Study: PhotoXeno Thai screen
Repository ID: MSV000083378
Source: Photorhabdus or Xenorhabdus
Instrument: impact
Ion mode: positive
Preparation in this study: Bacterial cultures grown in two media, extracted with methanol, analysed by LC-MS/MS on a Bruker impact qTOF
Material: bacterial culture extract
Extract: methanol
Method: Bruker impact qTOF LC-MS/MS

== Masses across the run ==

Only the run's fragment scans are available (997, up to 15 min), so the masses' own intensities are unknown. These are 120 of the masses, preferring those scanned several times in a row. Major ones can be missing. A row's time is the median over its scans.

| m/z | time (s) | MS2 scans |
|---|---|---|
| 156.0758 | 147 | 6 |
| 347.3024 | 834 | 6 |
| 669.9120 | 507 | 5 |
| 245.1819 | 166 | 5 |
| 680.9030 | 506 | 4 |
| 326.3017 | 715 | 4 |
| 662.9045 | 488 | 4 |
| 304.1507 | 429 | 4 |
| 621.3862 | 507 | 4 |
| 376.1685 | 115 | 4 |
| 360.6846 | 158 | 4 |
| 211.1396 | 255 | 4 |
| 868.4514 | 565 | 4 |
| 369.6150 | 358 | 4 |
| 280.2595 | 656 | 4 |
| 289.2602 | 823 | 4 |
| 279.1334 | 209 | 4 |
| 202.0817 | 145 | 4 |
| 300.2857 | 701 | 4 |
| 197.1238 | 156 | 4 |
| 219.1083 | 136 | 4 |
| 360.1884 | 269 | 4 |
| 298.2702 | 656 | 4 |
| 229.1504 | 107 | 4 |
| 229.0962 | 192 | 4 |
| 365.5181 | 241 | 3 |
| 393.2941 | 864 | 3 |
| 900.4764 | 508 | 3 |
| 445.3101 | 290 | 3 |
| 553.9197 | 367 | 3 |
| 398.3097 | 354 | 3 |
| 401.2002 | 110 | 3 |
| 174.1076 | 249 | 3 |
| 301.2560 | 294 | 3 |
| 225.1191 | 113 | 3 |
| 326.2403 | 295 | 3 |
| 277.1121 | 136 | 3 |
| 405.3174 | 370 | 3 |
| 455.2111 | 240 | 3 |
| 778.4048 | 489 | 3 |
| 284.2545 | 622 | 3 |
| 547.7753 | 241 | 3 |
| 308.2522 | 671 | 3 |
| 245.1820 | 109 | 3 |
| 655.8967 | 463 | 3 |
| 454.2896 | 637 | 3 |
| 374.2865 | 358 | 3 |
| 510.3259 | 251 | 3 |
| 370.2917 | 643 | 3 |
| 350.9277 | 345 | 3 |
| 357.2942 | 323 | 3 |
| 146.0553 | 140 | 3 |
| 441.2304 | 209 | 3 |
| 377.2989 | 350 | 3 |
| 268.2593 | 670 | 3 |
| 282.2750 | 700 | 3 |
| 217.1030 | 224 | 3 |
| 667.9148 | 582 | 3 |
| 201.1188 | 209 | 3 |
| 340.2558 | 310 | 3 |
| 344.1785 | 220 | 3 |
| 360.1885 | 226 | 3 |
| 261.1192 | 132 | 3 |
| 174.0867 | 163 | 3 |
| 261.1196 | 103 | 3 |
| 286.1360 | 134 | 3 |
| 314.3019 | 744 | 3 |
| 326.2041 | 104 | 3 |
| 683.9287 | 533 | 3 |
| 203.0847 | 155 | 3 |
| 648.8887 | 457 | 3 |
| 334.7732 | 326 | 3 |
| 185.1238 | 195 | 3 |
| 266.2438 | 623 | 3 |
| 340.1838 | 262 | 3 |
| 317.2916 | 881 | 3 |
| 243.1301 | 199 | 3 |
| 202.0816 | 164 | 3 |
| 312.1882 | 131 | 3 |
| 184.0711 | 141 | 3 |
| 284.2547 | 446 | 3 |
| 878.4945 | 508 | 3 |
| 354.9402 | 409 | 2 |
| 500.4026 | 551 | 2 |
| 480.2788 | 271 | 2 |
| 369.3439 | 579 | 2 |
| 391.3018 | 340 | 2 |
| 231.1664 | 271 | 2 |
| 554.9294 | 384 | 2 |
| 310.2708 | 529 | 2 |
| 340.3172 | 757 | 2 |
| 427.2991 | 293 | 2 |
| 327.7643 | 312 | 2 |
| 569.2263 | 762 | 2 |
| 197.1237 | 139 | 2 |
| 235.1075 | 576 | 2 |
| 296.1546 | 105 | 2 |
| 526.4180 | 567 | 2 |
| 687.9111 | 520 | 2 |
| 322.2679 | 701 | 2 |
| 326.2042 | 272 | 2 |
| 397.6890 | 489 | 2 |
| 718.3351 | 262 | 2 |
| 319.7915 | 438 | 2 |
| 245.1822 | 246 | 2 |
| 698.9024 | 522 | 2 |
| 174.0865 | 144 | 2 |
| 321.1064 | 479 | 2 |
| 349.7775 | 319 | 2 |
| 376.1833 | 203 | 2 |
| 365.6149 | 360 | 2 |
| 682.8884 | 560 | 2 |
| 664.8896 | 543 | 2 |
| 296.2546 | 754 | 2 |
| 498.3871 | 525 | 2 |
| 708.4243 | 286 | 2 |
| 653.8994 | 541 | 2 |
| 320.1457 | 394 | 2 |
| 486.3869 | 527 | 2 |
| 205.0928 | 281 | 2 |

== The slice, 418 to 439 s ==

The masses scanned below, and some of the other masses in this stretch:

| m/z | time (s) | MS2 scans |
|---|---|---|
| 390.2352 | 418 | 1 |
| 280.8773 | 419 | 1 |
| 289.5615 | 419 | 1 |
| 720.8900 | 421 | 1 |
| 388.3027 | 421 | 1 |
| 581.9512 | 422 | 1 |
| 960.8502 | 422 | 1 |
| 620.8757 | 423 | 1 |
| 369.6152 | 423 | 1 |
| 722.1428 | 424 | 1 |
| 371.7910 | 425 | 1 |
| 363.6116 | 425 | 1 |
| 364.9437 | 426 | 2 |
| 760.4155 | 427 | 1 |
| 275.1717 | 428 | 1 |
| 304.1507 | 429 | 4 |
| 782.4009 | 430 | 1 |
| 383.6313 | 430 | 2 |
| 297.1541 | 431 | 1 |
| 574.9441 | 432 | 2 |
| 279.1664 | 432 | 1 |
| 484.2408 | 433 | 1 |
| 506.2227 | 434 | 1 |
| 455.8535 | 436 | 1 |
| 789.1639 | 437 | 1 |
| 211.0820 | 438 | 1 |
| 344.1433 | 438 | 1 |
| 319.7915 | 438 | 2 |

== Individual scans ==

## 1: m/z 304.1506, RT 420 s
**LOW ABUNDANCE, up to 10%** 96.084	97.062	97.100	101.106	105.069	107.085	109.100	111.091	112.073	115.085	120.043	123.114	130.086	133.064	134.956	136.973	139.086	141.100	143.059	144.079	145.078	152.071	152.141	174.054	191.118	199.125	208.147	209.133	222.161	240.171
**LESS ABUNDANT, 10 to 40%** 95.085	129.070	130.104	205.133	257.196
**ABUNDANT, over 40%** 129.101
Best ion formula, uncertain: C17H22NO4+. This scan alone may not settle the call. Much of the strong signal is not assigned to this ion.

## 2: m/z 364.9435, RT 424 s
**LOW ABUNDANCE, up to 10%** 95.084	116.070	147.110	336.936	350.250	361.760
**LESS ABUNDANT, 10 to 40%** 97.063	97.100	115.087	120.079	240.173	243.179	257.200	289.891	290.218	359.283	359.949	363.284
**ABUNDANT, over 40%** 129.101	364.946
Fragments with one fitting formula: 147.110 C6H15N2O2+, 116.070 C5H10NO2+, 115.087 C5H11N2O+, 97.100 C7H13+.

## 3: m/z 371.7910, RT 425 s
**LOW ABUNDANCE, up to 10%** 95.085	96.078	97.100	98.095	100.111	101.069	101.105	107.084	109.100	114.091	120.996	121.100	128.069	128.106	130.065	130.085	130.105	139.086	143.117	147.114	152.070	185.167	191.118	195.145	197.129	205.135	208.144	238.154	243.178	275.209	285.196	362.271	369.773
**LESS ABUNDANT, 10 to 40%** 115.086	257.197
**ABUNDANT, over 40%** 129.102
Fragments with one fitting formula: 115.086 C5H11N2O+, 101.105 C5H13N2+, 97.100 C7H13+.

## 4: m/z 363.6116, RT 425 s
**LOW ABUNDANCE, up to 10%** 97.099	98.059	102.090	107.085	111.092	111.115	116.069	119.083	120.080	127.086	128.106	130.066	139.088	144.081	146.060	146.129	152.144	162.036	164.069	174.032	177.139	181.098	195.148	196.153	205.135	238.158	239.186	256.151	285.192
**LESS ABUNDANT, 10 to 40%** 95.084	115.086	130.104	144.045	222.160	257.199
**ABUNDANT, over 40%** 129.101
Fragments with one fitting formula: 116.069 C5H10NO2+, 115.086 C5H11N2O+, 111.092 C6H11N2+, 97.099 C7H13+.

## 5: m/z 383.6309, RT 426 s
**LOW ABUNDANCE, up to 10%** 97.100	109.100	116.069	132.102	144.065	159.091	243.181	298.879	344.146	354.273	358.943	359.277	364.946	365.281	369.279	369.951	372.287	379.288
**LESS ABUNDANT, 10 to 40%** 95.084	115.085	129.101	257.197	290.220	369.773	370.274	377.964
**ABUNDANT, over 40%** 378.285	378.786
Fragments with one fitting formula: 116.069 C5H10NO2+, 115.085 C5H11N2O+.

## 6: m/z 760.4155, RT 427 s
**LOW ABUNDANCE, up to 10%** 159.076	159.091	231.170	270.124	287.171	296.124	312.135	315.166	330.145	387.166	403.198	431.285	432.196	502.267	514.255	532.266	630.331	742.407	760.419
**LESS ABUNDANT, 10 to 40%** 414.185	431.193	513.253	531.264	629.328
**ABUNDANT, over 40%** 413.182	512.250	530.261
Likely formula C37H57N7O10 ([M+H]+, ion C37H58N7O10+). Confidence 0.78.
Peak assignments: 530.261 = C26H36N5O7+; 760.419 = precursor

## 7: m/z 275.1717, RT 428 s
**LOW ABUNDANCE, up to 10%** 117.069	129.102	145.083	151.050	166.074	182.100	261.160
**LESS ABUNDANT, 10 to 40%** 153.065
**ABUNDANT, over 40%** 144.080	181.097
Candidate ion formulas, none certain: C16H23N2O2+ 0.43.

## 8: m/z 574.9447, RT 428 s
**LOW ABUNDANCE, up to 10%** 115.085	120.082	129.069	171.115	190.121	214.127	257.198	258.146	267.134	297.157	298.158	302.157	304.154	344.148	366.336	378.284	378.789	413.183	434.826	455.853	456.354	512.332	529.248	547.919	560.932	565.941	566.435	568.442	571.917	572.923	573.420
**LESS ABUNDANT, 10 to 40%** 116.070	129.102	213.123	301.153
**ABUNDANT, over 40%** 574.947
Fragments with one fitting formula: 116.070 C5H10NO2+, 115.085 C5H11N2O+.

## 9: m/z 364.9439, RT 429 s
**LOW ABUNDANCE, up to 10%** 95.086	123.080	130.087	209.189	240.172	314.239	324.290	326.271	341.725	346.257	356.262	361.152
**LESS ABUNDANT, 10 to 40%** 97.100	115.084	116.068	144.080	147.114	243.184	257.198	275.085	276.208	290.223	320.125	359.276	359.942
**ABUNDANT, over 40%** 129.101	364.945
Fragments with one fitting formula: 116.068 C5H10NO2+, 97.100 C7H13+, 95.086 C7H11+.

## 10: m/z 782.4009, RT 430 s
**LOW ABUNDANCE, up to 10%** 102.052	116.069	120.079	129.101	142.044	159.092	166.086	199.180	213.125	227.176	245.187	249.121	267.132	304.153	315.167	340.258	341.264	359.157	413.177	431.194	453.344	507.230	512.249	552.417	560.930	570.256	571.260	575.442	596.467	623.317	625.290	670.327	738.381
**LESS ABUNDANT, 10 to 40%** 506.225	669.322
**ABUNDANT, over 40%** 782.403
Comes out with scan 6, and the two masses fit one molecule, C37H57N7O10, as [M+H]+ there and [M+Na]+ here. That would make the ion C37H57N7NaO10+.
Peak assignments: 116.069 = C5H10NO2+; 159.092 = C10H11N2+; 166.086 = C9H12NO2+; 199.180 = C11H23N2O+; 782.403 = precursor

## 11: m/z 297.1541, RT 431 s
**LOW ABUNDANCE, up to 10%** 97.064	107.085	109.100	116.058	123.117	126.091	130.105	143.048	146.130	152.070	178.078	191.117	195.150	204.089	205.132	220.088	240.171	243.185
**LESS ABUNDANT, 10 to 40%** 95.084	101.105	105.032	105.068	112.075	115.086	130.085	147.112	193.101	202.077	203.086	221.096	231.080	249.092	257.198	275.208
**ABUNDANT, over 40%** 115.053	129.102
Fragments with one fitting formula: 146.130 C6H16N3O+, 115.086 C5H11N2O+, 101.105 C5H13N2+.

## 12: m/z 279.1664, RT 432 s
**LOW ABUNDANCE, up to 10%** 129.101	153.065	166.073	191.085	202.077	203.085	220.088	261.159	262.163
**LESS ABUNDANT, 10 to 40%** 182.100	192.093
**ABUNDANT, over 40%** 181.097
Candidate ion formulas, none certain: C15H23N2O3+ 0.76. The first would be C15H22N2O3 as [M+H]+. Assuming C15H23N2O3+: assigned ions: 261.159 C15H21N2O2+, 181.097 C9H13N2O2+, 153.065 C7H9N2O2+.

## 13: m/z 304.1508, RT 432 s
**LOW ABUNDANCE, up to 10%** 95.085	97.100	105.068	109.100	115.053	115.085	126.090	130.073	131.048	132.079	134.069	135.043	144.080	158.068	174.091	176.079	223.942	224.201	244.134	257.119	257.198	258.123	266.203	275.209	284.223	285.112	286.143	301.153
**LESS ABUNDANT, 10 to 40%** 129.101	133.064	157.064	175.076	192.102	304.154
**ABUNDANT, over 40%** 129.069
Best ion formula, uncertain: C17H22NO4+. Another ion of the same compound would help confirm this. Confidence 0.51.
Peak assignments: 95.085 = C7H11+; 115.053 = C9H7+; 129.069 = C10H9+; 133.064 = C9H9O+; 135.043 = C8H7O2+; 157.064 = C11H9O+; 175.076 = C11H11O2+; 192.102 = C11H14NO2+; 257.119 = C16H17O3+ loss of CH5NO; 304.154 = precursor

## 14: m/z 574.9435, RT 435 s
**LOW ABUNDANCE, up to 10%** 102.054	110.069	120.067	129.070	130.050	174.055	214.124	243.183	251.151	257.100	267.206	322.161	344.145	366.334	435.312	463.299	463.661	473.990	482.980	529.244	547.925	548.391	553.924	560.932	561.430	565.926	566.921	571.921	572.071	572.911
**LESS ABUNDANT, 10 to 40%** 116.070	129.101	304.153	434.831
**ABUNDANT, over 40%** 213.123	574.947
Fragments with one fitting formula: 116.070 C5H10NO2+, 102.054 C4H8NO2+.

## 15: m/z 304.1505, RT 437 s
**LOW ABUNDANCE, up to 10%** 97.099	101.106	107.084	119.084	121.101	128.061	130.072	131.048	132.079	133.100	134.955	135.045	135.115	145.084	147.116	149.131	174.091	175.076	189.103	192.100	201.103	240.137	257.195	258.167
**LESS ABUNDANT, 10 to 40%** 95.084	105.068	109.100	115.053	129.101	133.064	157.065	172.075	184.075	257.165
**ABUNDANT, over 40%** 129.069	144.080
Best ion formula, uncertain: C17H22NO4+. This scan alone may not settle the call. Confidence 0.59.
Peak assignments: 95.084 = C7H11+; 105.068 = C8H9+; 107.084 = C8H11+; 109.100 = C8H13+; 115.053 = C9H7+; 119.084 = C9H11+; 129.069 = C10H9+; 131.048 = C9H7O+; 132.079 = C9H10N+; 133.064 = C9H9O+; 133.100 = C10H13+; 135.045 = C8H7O2+; 135.115 = C10H15+; 144.080 = C10H10N+; 147.116 = C11H15+; 157.065 = C11H9O+; 172.075 = C11H10NO+; 184.075 = C12H10NO+; 240.137 = C16H18NO+ loss of CH2O2 + H2O

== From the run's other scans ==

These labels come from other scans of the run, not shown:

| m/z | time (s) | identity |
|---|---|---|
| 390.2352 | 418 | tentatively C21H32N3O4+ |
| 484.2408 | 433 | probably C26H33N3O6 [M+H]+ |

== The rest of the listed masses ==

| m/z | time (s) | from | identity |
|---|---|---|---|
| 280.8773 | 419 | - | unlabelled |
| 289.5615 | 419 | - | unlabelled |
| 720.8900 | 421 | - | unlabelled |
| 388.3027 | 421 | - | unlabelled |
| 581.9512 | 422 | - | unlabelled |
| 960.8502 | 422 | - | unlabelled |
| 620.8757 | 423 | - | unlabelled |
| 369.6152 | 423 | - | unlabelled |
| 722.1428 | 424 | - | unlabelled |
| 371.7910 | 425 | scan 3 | unlabelled |
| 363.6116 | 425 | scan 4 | unlabelled |
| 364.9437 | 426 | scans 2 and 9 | unlabelled |
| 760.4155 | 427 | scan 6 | probably C37H57N7O10 [M+H]+ |
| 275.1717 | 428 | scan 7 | unlabelled |
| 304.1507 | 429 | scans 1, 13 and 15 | tentatively C17H22NO4+ (the spectrum may be mixed) |
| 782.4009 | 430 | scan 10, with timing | probably [M+Na]+ of the molecule that gives 760.4155 (C37H57N7O10) |
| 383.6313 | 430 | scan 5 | unlabelled |
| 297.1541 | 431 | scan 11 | unlabelled |
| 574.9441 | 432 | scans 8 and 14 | unlabelled |
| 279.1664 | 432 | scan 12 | unlabelled |
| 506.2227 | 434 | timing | probably [M+Na]+ of the molecule that gives 484.2408 (C26H33N3O6) |
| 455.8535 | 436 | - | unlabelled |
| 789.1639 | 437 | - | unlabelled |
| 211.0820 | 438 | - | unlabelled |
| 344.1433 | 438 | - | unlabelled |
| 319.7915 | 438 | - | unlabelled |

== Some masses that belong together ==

- At 427 s, 2 masses probably come from one molecule, C37H57N7O10: 760.4155 [M+H]+ and 782.4009 [M+Na]+.
- At 433 s, 2 masses probably come from one molecule, C26H33N3O6: 484.2408 [M+H]+ and 506.2227 [M+Na]+.